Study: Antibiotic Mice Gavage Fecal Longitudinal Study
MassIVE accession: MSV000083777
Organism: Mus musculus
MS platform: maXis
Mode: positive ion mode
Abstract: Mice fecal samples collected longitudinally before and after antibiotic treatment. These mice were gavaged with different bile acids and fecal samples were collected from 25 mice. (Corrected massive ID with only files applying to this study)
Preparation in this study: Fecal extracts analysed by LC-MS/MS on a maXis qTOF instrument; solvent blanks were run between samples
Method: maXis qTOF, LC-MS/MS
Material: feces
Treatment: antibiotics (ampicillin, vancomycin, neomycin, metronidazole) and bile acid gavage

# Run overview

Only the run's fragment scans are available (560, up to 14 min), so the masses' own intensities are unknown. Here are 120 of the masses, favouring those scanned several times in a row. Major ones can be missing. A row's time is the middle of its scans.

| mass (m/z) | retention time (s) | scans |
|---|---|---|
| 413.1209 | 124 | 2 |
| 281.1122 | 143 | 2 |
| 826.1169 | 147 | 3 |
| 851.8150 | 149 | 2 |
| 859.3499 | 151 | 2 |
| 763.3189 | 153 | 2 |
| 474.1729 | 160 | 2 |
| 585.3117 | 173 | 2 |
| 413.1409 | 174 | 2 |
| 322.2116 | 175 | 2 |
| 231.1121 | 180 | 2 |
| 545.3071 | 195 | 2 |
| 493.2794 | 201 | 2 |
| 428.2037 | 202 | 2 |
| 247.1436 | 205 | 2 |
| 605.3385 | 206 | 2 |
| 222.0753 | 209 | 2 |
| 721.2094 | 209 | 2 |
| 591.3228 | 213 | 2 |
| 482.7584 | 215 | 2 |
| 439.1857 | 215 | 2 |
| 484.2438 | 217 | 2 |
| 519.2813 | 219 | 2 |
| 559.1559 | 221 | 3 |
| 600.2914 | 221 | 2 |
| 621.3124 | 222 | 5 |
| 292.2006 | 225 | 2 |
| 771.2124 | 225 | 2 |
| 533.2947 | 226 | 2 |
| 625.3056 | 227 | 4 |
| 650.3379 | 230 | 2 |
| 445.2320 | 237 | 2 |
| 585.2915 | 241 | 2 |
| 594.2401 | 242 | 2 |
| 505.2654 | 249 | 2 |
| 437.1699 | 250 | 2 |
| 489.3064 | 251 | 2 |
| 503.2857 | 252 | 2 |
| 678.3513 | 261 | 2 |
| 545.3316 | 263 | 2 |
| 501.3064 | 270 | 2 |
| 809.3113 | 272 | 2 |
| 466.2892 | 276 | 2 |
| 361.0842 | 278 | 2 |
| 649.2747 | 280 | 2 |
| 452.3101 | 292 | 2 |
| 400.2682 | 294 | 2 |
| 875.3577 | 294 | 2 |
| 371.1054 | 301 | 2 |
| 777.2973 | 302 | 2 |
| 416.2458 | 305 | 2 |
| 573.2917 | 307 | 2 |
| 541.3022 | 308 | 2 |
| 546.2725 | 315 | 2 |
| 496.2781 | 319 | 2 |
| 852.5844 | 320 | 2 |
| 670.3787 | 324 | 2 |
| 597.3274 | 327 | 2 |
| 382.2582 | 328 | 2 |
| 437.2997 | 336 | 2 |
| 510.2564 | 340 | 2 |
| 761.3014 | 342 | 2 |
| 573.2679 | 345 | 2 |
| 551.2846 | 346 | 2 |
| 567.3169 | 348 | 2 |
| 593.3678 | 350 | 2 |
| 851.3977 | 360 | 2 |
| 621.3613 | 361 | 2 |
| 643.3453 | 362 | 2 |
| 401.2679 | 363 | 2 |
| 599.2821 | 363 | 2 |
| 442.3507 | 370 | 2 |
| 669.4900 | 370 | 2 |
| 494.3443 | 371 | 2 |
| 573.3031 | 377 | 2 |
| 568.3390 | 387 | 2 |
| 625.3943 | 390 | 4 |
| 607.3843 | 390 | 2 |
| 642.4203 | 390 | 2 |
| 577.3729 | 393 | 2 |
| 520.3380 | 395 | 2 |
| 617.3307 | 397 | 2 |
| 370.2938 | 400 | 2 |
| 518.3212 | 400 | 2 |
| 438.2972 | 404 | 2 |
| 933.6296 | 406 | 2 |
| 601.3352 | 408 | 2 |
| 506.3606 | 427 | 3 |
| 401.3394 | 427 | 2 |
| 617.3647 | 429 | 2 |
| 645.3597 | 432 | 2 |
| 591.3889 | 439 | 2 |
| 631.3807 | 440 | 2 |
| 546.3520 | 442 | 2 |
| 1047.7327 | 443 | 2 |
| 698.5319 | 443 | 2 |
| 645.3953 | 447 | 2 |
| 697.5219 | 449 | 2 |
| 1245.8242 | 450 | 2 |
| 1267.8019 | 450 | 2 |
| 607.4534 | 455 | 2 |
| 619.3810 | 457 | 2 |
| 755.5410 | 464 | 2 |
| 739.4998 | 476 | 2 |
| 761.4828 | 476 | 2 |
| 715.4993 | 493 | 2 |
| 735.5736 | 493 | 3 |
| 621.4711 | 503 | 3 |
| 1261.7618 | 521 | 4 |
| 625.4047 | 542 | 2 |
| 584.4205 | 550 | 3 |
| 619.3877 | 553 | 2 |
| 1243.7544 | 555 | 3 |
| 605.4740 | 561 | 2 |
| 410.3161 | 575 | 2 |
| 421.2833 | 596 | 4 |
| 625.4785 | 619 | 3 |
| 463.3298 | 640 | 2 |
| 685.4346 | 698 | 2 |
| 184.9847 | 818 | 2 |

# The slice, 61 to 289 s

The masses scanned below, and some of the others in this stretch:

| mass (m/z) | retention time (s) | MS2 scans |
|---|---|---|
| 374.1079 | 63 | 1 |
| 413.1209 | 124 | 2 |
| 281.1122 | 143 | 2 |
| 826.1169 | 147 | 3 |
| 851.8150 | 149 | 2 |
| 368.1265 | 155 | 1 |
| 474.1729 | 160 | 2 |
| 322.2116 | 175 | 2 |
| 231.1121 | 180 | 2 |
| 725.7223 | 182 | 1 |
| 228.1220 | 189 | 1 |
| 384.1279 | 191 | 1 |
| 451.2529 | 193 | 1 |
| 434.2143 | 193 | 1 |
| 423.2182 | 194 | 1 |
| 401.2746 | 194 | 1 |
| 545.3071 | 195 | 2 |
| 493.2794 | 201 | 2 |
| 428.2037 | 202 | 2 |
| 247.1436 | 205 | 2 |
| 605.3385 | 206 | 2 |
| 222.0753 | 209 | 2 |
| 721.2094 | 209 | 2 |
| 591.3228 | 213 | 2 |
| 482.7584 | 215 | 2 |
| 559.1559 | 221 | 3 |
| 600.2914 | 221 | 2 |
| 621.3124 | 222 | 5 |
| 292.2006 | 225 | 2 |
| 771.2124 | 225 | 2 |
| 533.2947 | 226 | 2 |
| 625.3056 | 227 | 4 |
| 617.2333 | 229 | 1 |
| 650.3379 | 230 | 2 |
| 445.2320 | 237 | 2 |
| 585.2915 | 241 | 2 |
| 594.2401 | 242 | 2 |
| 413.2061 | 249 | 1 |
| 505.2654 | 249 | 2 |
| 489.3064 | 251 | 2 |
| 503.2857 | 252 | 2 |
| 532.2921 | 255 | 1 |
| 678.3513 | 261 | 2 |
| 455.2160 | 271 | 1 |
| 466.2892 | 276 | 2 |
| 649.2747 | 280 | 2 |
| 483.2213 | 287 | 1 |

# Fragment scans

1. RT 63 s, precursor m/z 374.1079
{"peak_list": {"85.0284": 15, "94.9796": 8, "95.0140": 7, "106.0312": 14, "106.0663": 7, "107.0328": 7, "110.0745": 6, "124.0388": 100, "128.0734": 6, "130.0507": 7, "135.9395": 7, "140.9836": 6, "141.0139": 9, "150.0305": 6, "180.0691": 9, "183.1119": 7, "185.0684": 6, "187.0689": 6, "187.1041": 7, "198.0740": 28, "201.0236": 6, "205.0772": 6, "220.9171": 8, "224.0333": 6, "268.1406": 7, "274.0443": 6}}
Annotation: Composition C15H20NO10+; not identified further.
Fragment ions:
- 198.0740 C9H12NO4+
- 124.0388 C6H6NO2+
- 85.0284 C4H5O2+

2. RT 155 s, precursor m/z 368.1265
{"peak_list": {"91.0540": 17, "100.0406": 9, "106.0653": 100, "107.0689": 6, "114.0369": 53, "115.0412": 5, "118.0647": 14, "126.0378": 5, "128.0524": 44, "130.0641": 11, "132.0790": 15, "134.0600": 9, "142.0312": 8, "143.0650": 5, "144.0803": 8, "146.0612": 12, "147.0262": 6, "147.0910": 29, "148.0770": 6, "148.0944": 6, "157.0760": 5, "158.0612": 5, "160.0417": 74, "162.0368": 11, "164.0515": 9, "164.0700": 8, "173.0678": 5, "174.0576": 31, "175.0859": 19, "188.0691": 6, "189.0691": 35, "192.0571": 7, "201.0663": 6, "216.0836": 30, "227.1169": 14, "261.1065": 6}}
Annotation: Likely formula C16H21N3O5S ([M+H]+, ion C16H22N3O5S+). Class: Carboxylic acids and derivatives.
Structure candidates for C16H21N3O5S [M+H]+, most likely first:
- CC1(C)SC(C(NC(=O)C(N)c2ccccc2)C(=O)O)NC1C(=O)O, p=48%
- none of these, p=52%
Fragment ions:
- 227.1169 C14H15N2O+
- 216.0836 C13H14NS+
- 192.0571 C9H10N3S+
- 189.0691 C15H9+
- 188.0691 C11H10NO2+
- 175.0859 C10H11N2O+
- 174.0576 C7H12NO2S+
- 164.0700 C9H10NO2+
- 164.0515 C9H10NS+
- 162.0368 C9H8NS+
- 160.0417 C6H10NO2S+
- 147.0910 C9H11N2+
- 144.0803 C10H10N+
- 142.0312 C6H8NOS+
- 134.0600 C8H8NO+
- 132.0790 C9H10N+
- 130.0641 C9H8N+
- 128.0524 C6H10NS+
- 118.0647 C8H8N+
- 114.0369 C5H8NS+
- 106.0653 C7H8N+
- 91.0540 C7H7+

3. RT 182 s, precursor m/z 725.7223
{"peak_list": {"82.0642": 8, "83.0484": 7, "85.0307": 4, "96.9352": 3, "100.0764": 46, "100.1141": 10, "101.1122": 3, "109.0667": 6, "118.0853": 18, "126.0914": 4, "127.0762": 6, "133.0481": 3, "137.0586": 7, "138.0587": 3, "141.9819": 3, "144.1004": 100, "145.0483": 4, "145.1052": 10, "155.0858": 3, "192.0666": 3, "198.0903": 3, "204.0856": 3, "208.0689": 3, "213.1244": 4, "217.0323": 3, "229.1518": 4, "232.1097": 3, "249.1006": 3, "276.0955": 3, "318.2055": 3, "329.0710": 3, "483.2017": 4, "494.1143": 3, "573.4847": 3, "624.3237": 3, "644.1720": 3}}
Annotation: Small ions: 118.0853 C5H12NO2+, 83.0484 C5H7O+, 82.0642 C5H8N+.

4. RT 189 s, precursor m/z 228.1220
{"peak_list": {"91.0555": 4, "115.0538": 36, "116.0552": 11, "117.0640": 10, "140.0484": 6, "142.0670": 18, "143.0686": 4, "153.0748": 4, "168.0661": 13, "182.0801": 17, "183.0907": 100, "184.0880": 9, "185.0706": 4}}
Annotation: Losses from the precursor: C2H6O to 182.0801.

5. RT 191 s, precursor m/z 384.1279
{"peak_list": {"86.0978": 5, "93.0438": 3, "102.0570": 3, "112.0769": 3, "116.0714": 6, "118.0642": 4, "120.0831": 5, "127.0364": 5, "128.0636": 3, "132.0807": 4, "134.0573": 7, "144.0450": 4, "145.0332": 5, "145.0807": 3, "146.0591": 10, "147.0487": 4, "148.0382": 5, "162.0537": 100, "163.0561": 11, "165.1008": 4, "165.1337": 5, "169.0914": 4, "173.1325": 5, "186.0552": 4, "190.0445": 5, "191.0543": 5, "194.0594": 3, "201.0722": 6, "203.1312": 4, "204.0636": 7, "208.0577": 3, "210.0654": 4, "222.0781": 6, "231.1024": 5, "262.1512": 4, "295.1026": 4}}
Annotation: Ion formula probably C17H22NO9+.
Fragment ions:
- 204.0636 C11H10NO3+
- 191.0543 C7H11O6+
- 162.0537 C9H8NO2+
- 148.0382 C8H6NO2+
- 146.0591 C9H8NO+

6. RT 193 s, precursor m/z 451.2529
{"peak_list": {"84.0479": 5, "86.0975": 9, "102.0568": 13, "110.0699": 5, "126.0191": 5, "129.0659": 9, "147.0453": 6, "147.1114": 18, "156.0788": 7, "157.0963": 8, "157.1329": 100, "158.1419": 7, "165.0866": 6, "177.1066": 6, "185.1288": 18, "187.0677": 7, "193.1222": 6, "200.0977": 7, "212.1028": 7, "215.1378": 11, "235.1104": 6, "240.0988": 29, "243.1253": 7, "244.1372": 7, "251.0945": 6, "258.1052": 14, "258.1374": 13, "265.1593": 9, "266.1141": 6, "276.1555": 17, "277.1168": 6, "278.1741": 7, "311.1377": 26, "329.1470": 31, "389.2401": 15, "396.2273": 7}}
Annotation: Small ions: 157.1329 C8H17N2O+, 157.0963 C7H13N2O2+, 147.1114 C6H15N2O2+, 110.0699 C5H8N3+.

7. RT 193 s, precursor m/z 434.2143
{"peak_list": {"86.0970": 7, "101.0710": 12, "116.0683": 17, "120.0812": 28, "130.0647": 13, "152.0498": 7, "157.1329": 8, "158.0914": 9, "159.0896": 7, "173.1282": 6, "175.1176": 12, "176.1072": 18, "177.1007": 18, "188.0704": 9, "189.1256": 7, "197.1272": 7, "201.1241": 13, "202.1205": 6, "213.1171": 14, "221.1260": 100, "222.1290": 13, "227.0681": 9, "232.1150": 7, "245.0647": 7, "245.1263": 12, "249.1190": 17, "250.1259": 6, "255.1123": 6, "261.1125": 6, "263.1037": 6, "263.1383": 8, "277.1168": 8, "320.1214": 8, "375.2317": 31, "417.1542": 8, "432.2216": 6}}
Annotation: Small ions: 158.0914 C6H12N3O2+, 157.1329 C8H17N2O+, 130.0647 C9H8N+.

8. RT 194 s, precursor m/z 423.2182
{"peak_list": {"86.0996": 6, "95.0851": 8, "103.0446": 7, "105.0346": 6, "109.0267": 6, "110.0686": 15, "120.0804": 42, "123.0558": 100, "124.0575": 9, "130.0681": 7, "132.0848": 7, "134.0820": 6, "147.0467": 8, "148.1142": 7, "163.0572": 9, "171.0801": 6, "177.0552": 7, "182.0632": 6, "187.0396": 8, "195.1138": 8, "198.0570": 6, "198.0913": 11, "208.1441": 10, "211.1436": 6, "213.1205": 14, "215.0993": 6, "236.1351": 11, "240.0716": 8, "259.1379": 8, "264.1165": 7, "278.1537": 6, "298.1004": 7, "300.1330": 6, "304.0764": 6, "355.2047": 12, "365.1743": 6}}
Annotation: Ion formula probably C24H28FN4O2+.
Fragment ions:
- 365.1743 C21H22FN4O+ loss of C3H6O
- 298.1004 C21H13FN+
- 278.1537 C16H21FNO2+
- 264.1165 C18H15FN+
- 211.1436 C11H19N2O2+
- 208.1441 C8H19FN3O2+
- 198.0913 C10H13FNO2+
- 187.0396 C9H4FN4+
- 177.0552 C8H6FN4+
- 123.0558 C3H8FN2O2+
- 105.0346 C4H6FO2+
- 95.0851 C7H11+

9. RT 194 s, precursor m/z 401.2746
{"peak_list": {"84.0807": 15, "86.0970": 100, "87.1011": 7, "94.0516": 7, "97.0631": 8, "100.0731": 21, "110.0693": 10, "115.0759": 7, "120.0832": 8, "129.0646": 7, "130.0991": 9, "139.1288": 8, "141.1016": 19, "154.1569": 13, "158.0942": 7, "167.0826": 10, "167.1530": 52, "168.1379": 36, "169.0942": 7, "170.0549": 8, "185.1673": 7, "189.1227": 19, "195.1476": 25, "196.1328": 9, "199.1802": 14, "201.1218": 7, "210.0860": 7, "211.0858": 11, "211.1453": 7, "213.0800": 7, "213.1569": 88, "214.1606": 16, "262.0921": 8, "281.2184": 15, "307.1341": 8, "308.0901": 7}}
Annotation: Small ions: 170.0549 C6H8N3O3+, 167.1530 C10H19N2+, 141.1016 C7H13N2O+, 129.0646 C5H9N2O2+, 84.0807 C5H10N+.

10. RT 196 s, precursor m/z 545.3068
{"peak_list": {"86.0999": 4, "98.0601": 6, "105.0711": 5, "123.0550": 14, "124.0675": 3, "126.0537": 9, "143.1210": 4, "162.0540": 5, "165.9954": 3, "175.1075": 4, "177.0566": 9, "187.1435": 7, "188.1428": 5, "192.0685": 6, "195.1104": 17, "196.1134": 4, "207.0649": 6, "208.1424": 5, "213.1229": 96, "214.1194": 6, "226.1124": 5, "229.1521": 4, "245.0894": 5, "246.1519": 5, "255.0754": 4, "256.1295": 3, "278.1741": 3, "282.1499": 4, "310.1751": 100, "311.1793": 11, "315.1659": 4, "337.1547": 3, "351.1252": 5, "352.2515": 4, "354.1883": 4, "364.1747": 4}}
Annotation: Likely formula C27H40N6O6 ([M+H]+, ion C27H41N6O6+).
Fragment ions:
- 255.0754 C14H11N2O3+
- 226.1124 C5H16N5O5+
- 208.1424 C11H18N3O+
- 207.0649 C12H7N4+
- 195.1104 C8H13N5O+•
- 188.1428 C13H18N+
- 187.1435 C9H19N2O2+
- 162.0540 C9H8NO2+
- 126.0537 C6H8NO2+
- 123.0550 C6H7N2O+
- 98.0601 C5H8NO+

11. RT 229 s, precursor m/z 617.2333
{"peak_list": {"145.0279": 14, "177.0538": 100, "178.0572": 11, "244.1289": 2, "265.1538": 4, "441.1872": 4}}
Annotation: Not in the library, but it fragments like Diferuloyl putrescine (COc1cc(C=CC(=O)NCCCCNC(=O)C=Cc2ccc(O)c(OC)c2)ccc1O) offset by +176.0321 = +C6H8O6. That gives C30H36N2O12 ([M+H]+). The link is tentative.
Fragment ions:
- 441.1872 C25H29O7+
- 265.1538 C14H21N2O3+
- 177.0538 C10H9O3+
- 145.0279 C9H5O2+

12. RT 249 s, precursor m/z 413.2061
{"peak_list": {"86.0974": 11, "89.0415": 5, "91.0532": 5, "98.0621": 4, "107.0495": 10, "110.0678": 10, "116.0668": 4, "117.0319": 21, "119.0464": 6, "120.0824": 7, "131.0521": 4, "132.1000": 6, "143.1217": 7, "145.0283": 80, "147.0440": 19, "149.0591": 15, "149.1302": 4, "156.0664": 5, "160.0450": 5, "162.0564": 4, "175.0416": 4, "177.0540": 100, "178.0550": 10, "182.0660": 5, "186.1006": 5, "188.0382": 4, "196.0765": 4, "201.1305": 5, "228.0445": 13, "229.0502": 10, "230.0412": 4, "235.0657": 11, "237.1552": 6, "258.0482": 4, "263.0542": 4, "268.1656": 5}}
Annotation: Likely formula C23H28N2O5 ([M+H]+, ion C23H29N2O5+). Class: Cinnamic acids and derivatives.
Fragment ions:
- 177.0540 C10H9O3+
- 149.0591 C9H9O2+
- 147.0440 C9H7O2+
- 145.0283 C9H5O2+
- 117.0319 C8H5O+
- 91.0532 C7H7+

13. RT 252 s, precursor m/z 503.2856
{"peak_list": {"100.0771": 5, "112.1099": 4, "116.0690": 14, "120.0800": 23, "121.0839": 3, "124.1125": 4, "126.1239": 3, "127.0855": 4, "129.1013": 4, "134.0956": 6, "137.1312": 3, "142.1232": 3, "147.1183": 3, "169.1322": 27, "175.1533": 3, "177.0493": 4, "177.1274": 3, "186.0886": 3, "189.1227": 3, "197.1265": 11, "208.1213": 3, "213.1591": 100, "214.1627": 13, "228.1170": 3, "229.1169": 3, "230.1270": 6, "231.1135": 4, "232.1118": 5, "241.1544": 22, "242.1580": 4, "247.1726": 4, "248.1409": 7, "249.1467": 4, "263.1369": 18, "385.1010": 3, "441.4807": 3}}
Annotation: Composition C26H39N4O6+; not identified further.
Fragment ions:
- 263.1369 C14H19N2O3+
- 248.1409 C18H18N+
- 230.1270 C13H16N3O+
- 213.1591 C11H21N2O2+
- 197.1265 C10H17N2O2+
- 169.1322 C9H17N2O+
- 134.0956 C9H12N+
- 127.0855 C6H11N2O+
- 120.0800 C8H10N+
- 116.0690 C5H10NO2+

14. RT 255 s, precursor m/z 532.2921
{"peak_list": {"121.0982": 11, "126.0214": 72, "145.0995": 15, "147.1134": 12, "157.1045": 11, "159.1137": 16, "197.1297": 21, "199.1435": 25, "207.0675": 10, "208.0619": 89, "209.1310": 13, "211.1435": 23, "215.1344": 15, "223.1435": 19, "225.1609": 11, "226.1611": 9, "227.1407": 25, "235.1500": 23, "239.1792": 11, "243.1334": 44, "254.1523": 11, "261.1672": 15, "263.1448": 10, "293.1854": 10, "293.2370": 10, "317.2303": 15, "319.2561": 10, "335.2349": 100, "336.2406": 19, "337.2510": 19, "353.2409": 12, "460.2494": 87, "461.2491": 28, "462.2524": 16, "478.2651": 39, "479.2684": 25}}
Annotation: Likely formula C26H45NO8S ([M+H]+, ion C26H46NO8S+). Class: Steroids and steroid derivatives.
Structure candidates for C26H45NO8S [M+H]+, most likely first:
- CC(CCC(=O)NCCS(=O)(=O)O)C1CCC2C3C(O)CC4C(O)C(O)CCC4(C)C3CC(O)C12C, p=5%
- CC(CCC(=O)NCCS(=O)(=O)O)C1CCC2C3C(O)C(O)C4CC(O)CCC4(C)C3CC(O)C12C (in silico), p=4%
- CC(CCC(=O)NCCS(=O)(=O)O)C1CCC2(O)C3C(O)CC4CC(O)CC(O)C4(C)C3CCC12C, p=4%
- none of these, p=87%
Fragment ions:
- 479.2684 C26H41NO5S+•
- 460.2494 C26H38NO4S+
- 337.2510 C24H33O+
- 335.2349 C24H31O+
- 317.2303 C17H33O5+
- 263.1448 C16H23OS+
- 261.1672 C13H25O5+
- 254.1523 C17H20NO+
- 235.1500 C15H23S+
- 227.1407 C16H19O+
- 226.1611 C13H24NS+
- 209.1310 C16H17+
- 208.0619 C7H14NO4S+
- 207.0675 C8H15O4S+
- 145.0995 C11H13+
- 126.0214 C2H8NO3S+

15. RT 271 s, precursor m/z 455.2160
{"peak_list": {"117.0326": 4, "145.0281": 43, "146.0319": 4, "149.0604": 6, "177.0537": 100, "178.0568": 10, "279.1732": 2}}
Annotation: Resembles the [M+H]+ spectrum of Diferuloyl putrescine (COc1cc(C=CC(=O)NCCCCNC(=O)C=Cc2ccc(O)c(OC)c2)ccc1O, m/z 441.2020); the precursor differs by +CH2. Ion C25H31N2O6+, neutral C25H30N2O6. Most simply one more CH2 (methylated form or homolog), position undetermined. The link is tentative.
Fragment ions:
- 279.1732 C20H23O+
- 177.0537 C10H9O3+
- 145.0281 C9H5O2+
- 117.0326 C8H5O+

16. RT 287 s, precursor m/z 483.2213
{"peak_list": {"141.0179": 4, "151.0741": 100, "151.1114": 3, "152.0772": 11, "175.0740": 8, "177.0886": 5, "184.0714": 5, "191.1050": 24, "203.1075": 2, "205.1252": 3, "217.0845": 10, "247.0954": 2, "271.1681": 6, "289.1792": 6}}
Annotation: Likely formula C24H34O10 ([M+H]+, ion C24H35O10+).
Fragment ions:
- 271.1681 C18H23O2+
- 217.0845 C13H13O3+
- 191.1050 C12H15O2+
- 175.0740 C11H11O2+
- 151.0741 C9H11O2+

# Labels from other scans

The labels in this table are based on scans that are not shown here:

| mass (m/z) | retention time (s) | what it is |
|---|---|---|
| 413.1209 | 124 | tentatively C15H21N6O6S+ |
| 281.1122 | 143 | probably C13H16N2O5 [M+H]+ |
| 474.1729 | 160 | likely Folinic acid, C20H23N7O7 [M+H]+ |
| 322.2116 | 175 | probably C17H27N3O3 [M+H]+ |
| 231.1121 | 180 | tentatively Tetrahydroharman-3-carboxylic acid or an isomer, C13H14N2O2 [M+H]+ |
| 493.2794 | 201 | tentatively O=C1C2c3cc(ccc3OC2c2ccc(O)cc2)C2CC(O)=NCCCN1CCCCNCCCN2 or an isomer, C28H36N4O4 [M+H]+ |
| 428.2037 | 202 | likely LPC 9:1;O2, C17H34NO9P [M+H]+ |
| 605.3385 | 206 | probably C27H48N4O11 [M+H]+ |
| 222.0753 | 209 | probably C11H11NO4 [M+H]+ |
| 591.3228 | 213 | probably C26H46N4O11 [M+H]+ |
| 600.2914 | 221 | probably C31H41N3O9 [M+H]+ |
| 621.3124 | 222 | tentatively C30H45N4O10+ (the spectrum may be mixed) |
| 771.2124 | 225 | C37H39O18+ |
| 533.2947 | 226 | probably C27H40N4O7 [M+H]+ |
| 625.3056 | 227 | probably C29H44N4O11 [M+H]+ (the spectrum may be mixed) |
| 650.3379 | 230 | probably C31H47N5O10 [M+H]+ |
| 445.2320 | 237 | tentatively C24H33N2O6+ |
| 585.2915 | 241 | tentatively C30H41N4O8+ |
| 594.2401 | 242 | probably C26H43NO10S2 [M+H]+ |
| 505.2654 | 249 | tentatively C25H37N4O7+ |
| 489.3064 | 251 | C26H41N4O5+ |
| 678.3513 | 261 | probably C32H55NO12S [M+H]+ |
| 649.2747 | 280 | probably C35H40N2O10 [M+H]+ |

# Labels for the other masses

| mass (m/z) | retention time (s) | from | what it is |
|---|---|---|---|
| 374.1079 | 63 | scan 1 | C15H20NO10+ |
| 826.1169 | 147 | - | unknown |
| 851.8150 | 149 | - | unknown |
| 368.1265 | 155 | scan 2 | probably C16H21N3O5S [M+H]+ |
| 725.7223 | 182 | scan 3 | unknown |
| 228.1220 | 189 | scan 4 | unknown |
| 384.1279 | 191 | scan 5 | tentatively C17H22NO9+ |
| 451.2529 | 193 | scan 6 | unknown |
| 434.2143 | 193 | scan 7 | unknown |
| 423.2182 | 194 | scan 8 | tentatively C24H28FN4O2+ |
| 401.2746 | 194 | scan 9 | unknown |
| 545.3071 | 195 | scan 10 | probably C27H40N6O6 [M+H]+ |
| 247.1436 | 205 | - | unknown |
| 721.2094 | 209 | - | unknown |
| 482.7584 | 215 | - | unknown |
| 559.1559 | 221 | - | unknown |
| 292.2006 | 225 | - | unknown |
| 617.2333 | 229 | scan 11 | probably C30H36N2O12 [M+H]+ |
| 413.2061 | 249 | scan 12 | probably C23H28N2O5 [M+H]+ |
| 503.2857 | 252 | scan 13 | C26H39N4O6+ |
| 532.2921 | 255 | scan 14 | probably C26H45NO8S [M+H]+ |
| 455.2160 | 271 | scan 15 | probably C25H30N2O6 [M+H]+ |
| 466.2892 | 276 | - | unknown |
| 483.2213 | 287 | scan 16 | probably C24H34O10 [M+H]+ |